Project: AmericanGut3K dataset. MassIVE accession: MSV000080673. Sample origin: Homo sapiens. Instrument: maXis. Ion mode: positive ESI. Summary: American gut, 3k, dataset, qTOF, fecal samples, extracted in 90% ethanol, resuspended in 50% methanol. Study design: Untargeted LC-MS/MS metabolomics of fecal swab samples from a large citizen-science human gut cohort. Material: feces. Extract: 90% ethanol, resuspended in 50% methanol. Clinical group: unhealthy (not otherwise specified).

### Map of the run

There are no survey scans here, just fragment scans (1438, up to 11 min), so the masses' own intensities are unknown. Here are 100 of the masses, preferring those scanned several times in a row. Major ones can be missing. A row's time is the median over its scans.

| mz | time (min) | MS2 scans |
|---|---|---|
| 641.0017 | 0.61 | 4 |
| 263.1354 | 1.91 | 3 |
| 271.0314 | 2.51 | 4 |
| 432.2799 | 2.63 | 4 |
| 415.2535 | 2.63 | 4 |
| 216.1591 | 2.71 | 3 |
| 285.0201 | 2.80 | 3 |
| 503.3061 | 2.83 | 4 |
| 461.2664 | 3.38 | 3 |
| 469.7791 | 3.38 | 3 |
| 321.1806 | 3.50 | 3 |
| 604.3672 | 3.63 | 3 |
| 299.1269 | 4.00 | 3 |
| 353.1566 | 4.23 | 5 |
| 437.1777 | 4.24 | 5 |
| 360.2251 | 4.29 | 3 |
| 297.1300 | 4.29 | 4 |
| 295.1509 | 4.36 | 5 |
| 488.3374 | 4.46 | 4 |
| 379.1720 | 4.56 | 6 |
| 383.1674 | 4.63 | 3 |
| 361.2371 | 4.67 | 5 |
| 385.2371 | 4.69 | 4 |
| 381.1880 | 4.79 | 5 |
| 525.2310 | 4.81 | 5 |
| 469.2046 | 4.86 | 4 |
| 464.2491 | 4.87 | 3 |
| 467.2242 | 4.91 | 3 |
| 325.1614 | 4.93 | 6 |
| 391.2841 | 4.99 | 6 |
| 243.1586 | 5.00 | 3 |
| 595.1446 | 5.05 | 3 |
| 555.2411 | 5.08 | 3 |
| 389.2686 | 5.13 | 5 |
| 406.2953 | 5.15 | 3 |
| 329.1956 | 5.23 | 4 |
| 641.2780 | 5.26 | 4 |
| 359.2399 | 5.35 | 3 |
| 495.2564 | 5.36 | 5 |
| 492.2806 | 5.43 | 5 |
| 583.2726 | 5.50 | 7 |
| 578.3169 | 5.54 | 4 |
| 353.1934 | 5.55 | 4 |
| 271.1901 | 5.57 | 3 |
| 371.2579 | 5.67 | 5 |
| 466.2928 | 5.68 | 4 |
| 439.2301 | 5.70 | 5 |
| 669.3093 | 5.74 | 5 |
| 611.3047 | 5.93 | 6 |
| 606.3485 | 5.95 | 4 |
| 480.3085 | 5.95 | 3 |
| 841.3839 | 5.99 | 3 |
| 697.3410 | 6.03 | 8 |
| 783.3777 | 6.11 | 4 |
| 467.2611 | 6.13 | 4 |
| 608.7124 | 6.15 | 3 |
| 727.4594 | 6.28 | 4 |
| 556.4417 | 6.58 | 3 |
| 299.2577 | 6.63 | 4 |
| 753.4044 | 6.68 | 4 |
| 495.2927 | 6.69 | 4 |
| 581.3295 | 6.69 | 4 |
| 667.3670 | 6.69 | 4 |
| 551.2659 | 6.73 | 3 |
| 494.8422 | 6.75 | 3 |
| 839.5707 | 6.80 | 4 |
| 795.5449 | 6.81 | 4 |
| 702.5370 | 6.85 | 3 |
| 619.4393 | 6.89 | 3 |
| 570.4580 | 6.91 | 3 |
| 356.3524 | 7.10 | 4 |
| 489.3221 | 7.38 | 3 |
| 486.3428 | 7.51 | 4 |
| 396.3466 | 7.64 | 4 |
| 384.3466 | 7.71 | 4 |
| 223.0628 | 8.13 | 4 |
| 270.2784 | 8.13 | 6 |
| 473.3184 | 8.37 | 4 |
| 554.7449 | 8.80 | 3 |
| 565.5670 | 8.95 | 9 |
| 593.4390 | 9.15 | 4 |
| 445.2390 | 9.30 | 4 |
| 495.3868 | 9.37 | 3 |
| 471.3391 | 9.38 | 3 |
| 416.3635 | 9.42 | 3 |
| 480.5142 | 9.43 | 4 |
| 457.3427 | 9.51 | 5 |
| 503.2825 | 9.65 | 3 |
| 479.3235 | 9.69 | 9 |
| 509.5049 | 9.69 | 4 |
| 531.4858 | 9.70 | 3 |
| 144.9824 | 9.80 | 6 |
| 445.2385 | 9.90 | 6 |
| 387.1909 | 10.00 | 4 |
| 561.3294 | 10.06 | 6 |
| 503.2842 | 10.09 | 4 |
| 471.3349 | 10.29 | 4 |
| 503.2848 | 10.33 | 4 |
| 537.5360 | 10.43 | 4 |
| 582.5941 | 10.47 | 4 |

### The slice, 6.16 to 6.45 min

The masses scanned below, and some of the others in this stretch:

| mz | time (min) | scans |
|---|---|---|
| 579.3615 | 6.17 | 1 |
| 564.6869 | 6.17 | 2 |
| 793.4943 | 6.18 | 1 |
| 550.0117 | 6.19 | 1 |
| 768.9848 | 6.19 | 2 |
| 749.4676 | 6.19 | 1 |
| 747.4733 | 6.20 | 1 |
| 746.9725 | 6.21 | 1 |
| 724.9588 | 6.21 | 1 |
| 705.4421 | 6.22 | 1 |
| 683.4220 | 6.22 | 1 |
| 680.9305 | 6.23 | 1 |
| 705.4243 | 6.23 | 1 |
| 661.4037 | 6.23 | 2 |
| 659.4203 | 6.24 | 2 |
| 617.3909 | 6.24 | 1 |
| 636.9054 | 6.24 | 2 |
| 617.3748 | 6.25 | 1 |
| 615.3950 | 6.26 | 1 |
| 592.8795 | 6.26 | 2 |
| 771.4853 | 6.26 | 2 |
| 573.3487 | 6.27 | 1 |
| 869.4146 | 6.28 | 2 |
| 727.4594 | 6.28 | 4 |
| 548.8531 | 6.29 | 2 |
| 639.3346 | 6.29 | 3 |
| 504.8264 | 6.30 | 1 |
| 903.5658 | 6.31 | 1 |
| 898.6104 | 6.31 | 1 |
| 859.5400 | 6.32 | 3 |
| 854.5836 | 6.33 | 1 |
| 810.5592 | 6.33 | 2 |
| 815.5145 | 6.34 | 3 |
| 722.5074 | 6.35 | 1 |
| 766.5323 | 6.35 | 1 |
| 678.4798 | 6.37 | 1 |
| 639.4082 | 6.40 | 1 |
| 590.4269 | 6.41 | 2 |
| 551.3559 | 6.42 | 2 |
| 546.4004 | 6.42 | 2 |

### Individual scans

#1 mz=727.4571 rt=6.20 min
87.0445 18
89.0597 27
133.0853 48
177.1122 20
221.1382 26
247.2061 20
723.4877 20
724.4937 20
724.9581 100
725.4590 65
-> Low-mass fragments fit 89.0597 C4H9O2+, 87.0445 C4H7O2+. Often a marker: 89.0597 (polyethylene glycol unit); isomers are possible.

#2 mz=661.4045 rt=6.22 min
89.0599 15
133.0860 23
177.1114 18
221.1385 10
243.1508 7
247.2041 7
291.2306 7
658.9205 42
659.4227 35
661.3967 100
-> Low-mass fragments fit 133.0860 C6H13O3+, 89.0599 C4H9O2+. Often a marker: 133.0860 (polyethylene glycol unit), 89.0599 (polyethylene glycol unit); isomers are possible.

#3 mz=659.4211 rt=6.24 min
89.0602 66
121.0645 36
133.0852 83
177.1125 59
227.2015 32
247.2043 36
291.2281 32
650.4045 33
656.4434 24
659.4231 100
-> Low-mass fragments fit 89.0602 C4H9O2+. Often a marker: 89.0602 (polyethylene glycol unit); isomers are possible.

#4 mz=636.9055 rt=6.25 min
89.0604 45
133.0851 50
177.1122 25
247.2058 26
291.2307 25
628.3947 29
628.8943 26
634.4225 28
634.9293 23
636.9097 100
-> Low-mass fragments fit 89.0604 C4H9O2+. Often a marker: 89.0604 (polyethylene glycol unit); isomers are possible.

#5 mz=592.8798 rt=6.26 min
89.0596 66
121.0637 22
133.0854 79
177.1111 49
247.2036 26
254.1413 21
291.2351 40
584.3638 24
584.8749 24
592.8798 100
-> Low-mass fragments fit 89.0596 C4H9O2+. Often a marker: 89.0596 (polyethylene glycol unit); isomers are possible.

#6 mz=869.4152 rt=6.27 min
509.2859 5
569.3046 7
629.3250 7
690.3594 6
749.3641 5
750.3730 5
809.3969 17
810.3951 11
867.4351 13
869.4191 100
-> No annotation.

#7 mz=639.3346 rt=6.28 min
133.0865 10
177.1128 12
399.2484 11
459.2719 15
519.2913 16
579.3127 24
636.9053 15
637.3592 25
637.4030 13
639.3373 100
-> Neutral losses: C2H4O2 to 579.3127, C6H12O6 to 459.2719. Ion formula probably C31H52NaO12+. A better scan would help confirm this.

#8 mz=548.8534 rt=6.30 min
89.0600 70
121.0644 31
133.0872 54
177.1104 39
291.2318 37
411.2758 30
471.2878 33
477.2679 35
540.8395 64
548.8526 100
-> Low-mass fragments fit 89.0600 C4H9O2+. Often a marker: 89.0600 (polyethylene glycol unit); isomers are possible.

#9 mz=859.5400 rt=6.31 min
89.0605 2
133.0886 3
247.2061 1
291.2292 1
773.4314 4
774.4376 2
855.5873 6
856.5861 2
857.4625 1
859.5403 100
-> Ion formula probably C43H80NaO15+. Another ion of the same compound would help confirm this.

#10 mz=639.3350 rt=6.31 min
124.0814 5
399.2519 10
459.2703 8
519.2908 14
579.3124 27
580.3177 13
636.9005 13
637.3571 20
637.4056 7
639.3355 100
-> Neutral losses: C2H4O2 to 579.3124, C6H12O6 to 459.2703. Ion formula probably C31H52NaO12+. A better scan would help confirm this.

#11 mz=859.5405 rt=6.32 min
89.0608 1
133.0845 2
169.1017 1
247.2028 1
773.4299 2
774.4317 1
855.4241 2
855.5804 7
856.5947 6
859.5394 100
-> Ion formula probably C43H80NaO15+. A better scan would help confirm this.

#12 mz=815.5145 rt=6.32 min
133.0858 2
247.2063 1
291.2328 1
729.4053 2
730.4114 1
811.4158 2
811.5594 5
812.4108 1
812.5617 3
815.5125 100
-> Ion formula probably C41H76NaO14+. Another ion of the same compound would help confirm this.

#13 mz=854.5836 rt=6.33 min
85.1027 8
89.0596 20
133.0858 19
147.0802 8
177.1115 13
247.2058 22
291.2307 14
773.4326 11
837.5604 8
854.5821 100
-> Tentatively CCCCCCCCCc1ccc(OCCOCCOCCOCCOCCOCCOCCOCCOCCOCCOCCOCCOCCOCCO)cc1 or a related isomer (C43H80O15, [M+NH4]+).
Candidates for C43H80O15 [M+NH4]+, with the chance of each: CCCCCCCCCc1ccc(OCCOCCOCCOCCOCCOCCOCCOCCOCCOCCOCCOCCOCCOCCO)cc1 (0.41); CCCCCCC(C)(C)c1ccc(OCCOCCOCCOCCOCCOCCOCCOCCOCCOCCOCCOCCOCCOCCO)cc1 (0.19); other (0.40)

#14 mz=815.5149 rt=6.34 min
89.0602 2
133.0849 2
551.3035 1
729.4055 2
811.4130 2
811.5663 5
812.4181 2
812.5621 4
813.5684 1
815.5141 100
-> Ion formula probably C41H76NaO14+. Another ion of the same compound would help confirm this.

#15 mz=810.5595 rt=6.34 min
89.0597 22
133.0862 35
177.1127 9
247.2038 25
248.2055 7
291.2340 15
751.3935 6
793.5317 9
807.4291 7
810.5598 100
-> Neutral losses: NH3 to 793.5317. [M+NH4]+ of C41H76O14; best candidate, uncertain: CCCCCCCCCc1ccc(OCCOCCOCCOCCOCCOCCOCCOCCOCCOCCOCCOCCOCCO)cc1. A better scan would help confirm this.
Candidates for C41H76O14 [M+NH4]+, with the chance of each: CCCCCCCCCc1ccc(OCCOCCOCCOCCOCCOCCOCCOCCOCCOCCOCCOCCOCCO)cc1 (0.62); other (0.38)

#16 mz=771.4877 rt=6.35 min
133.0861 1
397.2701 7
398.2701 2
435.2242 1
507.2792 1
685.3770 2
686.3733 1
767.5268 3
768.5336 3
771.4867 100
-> [M+Na]+ of C39H72O13; best candidate, uncertain: CCCCCCCCCc1ccc(OCCOCCOCCOCCOCCOCCOCCOCCOCCOCCOCCOCCO)cc1. Another ion of the same compound would help confirm this.

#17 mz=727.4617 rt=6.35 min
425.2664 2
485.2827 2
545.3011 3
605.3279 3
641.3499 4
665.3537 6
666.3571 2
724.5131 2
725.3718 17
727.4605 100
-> Ion formula C37H68NaO12+; adduct and structure open. Another ion of the same compound would help confirm this.

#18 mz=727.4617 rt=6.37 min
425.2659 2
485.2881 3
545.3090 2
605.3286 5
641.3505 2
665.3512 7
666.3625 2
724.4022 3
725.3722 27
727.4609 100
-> Ion formula C37H68NaO12+; adduct and structure open. Another ion of the same compound would help confirm this.

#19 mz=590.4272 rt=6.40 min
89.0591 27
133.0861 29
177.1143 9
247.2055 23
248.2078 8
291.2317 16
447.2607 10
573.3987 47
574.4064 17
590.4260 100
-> Neutral losses: NH3 to 573.3987. Likely formula C31H56O9 ([M+NH4]+, ion C31H60NO9+).
Candidates for C31H56O9 [M+NH4]+, with the chance of each: CCCCCCC(C)(C)c1ccc(OCCOCCOCCOCCOCCOCCOCCOCCO)cc1 (0.19); CCCCCCCCCc1ccc(OCCOCCOCCOCCOCCOCCOCCOCCO)cc1 (0.18); other (0.63)

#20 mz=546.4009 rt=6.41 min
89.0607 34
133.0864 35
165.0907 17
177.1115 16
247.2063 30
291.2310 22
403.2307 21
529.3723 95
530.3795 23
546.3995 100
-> Neutral losses: NH3 to 529.3723. Likely formula C29H52O8 ([M+NH4]+, ion C29H56NO8+).
Candidates for C29H52O8 [M+NH4]+, with the chance of each: CCCCCCC(C)(C)c1ccc(OCCOCCOCCOCCOCCOCCOCCO)cc1 (0.21); CCCCCCCCCc1ccc(OCCOCCOCCOCCOCCOCCOCCO)cc1 (0.12); other (0.67)

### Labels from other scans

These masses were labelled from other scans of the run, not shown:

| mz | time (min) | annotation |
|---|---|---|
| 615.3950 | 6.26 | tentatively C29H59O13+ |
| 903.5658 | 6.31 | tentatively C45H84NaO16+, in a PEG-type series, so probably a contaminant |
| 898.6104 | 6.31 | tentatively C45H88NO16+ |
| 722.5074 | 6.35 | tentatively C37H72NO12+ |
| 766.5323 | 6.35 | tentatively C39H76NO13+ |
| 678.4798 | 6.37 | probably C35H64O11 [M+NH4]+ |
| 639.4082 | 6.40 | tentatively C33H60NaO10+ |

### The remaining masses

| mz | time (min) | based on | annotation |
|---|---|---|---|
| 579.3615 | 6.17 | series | probably an ethoxylated polymer, in a series 44.026 Da apart in neutral mass |
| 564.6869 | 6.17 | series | probably an ethoxylated polymer, in a series 44.026 Da apart in neutral mass |
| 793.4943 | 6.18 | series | probably an ethoxylated polymer, in a series 44.026 Da apart in neutral mass |
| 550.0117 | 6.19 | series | probably an ethoxylated polymer, in a series 44.026 Da apart in neutral mass |
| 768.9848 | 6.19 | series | probably an ethoxylated polymer, in a series 44.026 Da apart in neutral mass |
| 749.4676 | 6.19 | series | probably an ethoxylated polymer, in a series 44.026 Da apart in neutral mass |
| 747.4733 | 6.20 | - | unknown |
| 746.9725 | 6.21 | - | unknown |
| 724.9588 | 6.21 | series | probably an ethoxylated polymer, in a series 44.026 Da apart in neutral mass |
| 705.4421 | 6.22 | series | probably an ethoxylated polymer, in a series 44.026 Da apart in neutral mass |
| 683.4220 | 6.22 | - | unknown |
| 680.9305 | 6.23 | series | probably an ethoxylated polymer, in a series 44.026 Da apart in neutral mass |
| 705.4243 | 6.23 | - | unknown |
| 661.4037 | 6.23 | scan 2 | unknown |
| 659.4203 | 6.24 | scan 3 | unknown |
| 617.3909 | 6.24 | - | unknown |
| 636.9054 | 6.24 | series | probably an ethoxylated polymer, in a series 44.026 Da apart in neutral mass |
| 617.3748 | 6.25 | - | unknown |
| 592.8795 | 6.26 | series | probably an ethoxylated polymer, in a series 44.026 Da apart in neutral mass |
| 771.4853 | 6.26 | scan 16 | tentatively CCCCCCCCCc1ccc(OCCOCCOCCOCCOCCOCCOCCOCCOCCOCCOCCOCCO)cc1, C39H72O13 [M+Na]+, usually a lab contaminant |
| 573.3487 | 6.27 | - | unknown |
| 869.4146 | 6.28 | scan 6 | unknown |
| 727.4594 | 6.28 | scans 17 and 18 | probably C37H68NaO12+, in a PEG-type series, so probably a contaminant |
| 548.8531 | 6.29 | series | probably an ethoxylated polymer, in a series 44.026 Da apart in neutral mass |
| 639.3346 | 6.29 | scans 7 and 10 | tentatively C31H52NaO12+ |
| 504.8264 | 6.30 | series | probably an ethoxylated polymer, in a series 44.026 Da apart in neutral mass |
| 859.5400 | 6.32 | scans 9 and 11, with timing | probably [M+Na]+ of the molecule that gives 854.5836 (C43H80O15), usually a lab contaminant |
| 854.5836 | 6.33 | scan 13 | tentatively CCCCCCCCCc1ccc(OCCOCCOCCOCCOCCOCCOCCOCCOCCOCCOCCOCCOCCOCCO)cc1 or an isomer, C43H80O15 [M+NH4]+, usually a lab contaminant |
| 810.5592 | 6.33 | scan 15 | tentatively CCCCCCCCCc1ccc(OCCOCCOCCOCCOCCOCCOCCOCCOCCOCCOCCOCCOCCO)cc1, C41H76O14 [M+NH4]+, usually a lab contaminant |
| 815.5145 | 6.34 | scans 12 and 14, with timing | probably [M+Na]+ of the molecule that gives 810.5592 (C41H76O14), usually a lab contaminant |
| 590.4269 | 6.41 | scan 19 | probably C31H56O9 [M+NH4]+ |
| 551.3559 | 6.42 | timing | probably [M+Na]+ of the molecule that gives 546.4004 (C29H52O8) |
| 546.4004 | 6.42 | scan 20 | probably C29H52O8 [M+NH4]+ |

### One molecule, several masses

- At 6.33 min, 2 masses probably come from one molecule, tentatively CCCCCCCCCc1ccc(OCCOCCOCCOCCOCCOCCOCCOCCOCCOCCOCCOCCOCCOCCO)cc1 or an isomer (C43H80O15), usually a lab contaminant: 854.5836 [M+NH4]+ and 859.5400 [M+Na]+.
- At 6.33 min, 2 masses probably come from one molecule, tentatively CCCCCCCCCc1ccc(OCCOCCOCCOCCOCCOCCOCCOCCOCCOCCOCCOCCOCCO)cc1 (C41H76O14), usually a lab contaminant: 810.5592 [M+NH4]+ and 815.5145 [M+Na]+.
- At 6.42 min, 2 masses probably come from one molecule, C29H52O8: 546.4004 [M+NH4]+ and 551.3559 [M+Na]+.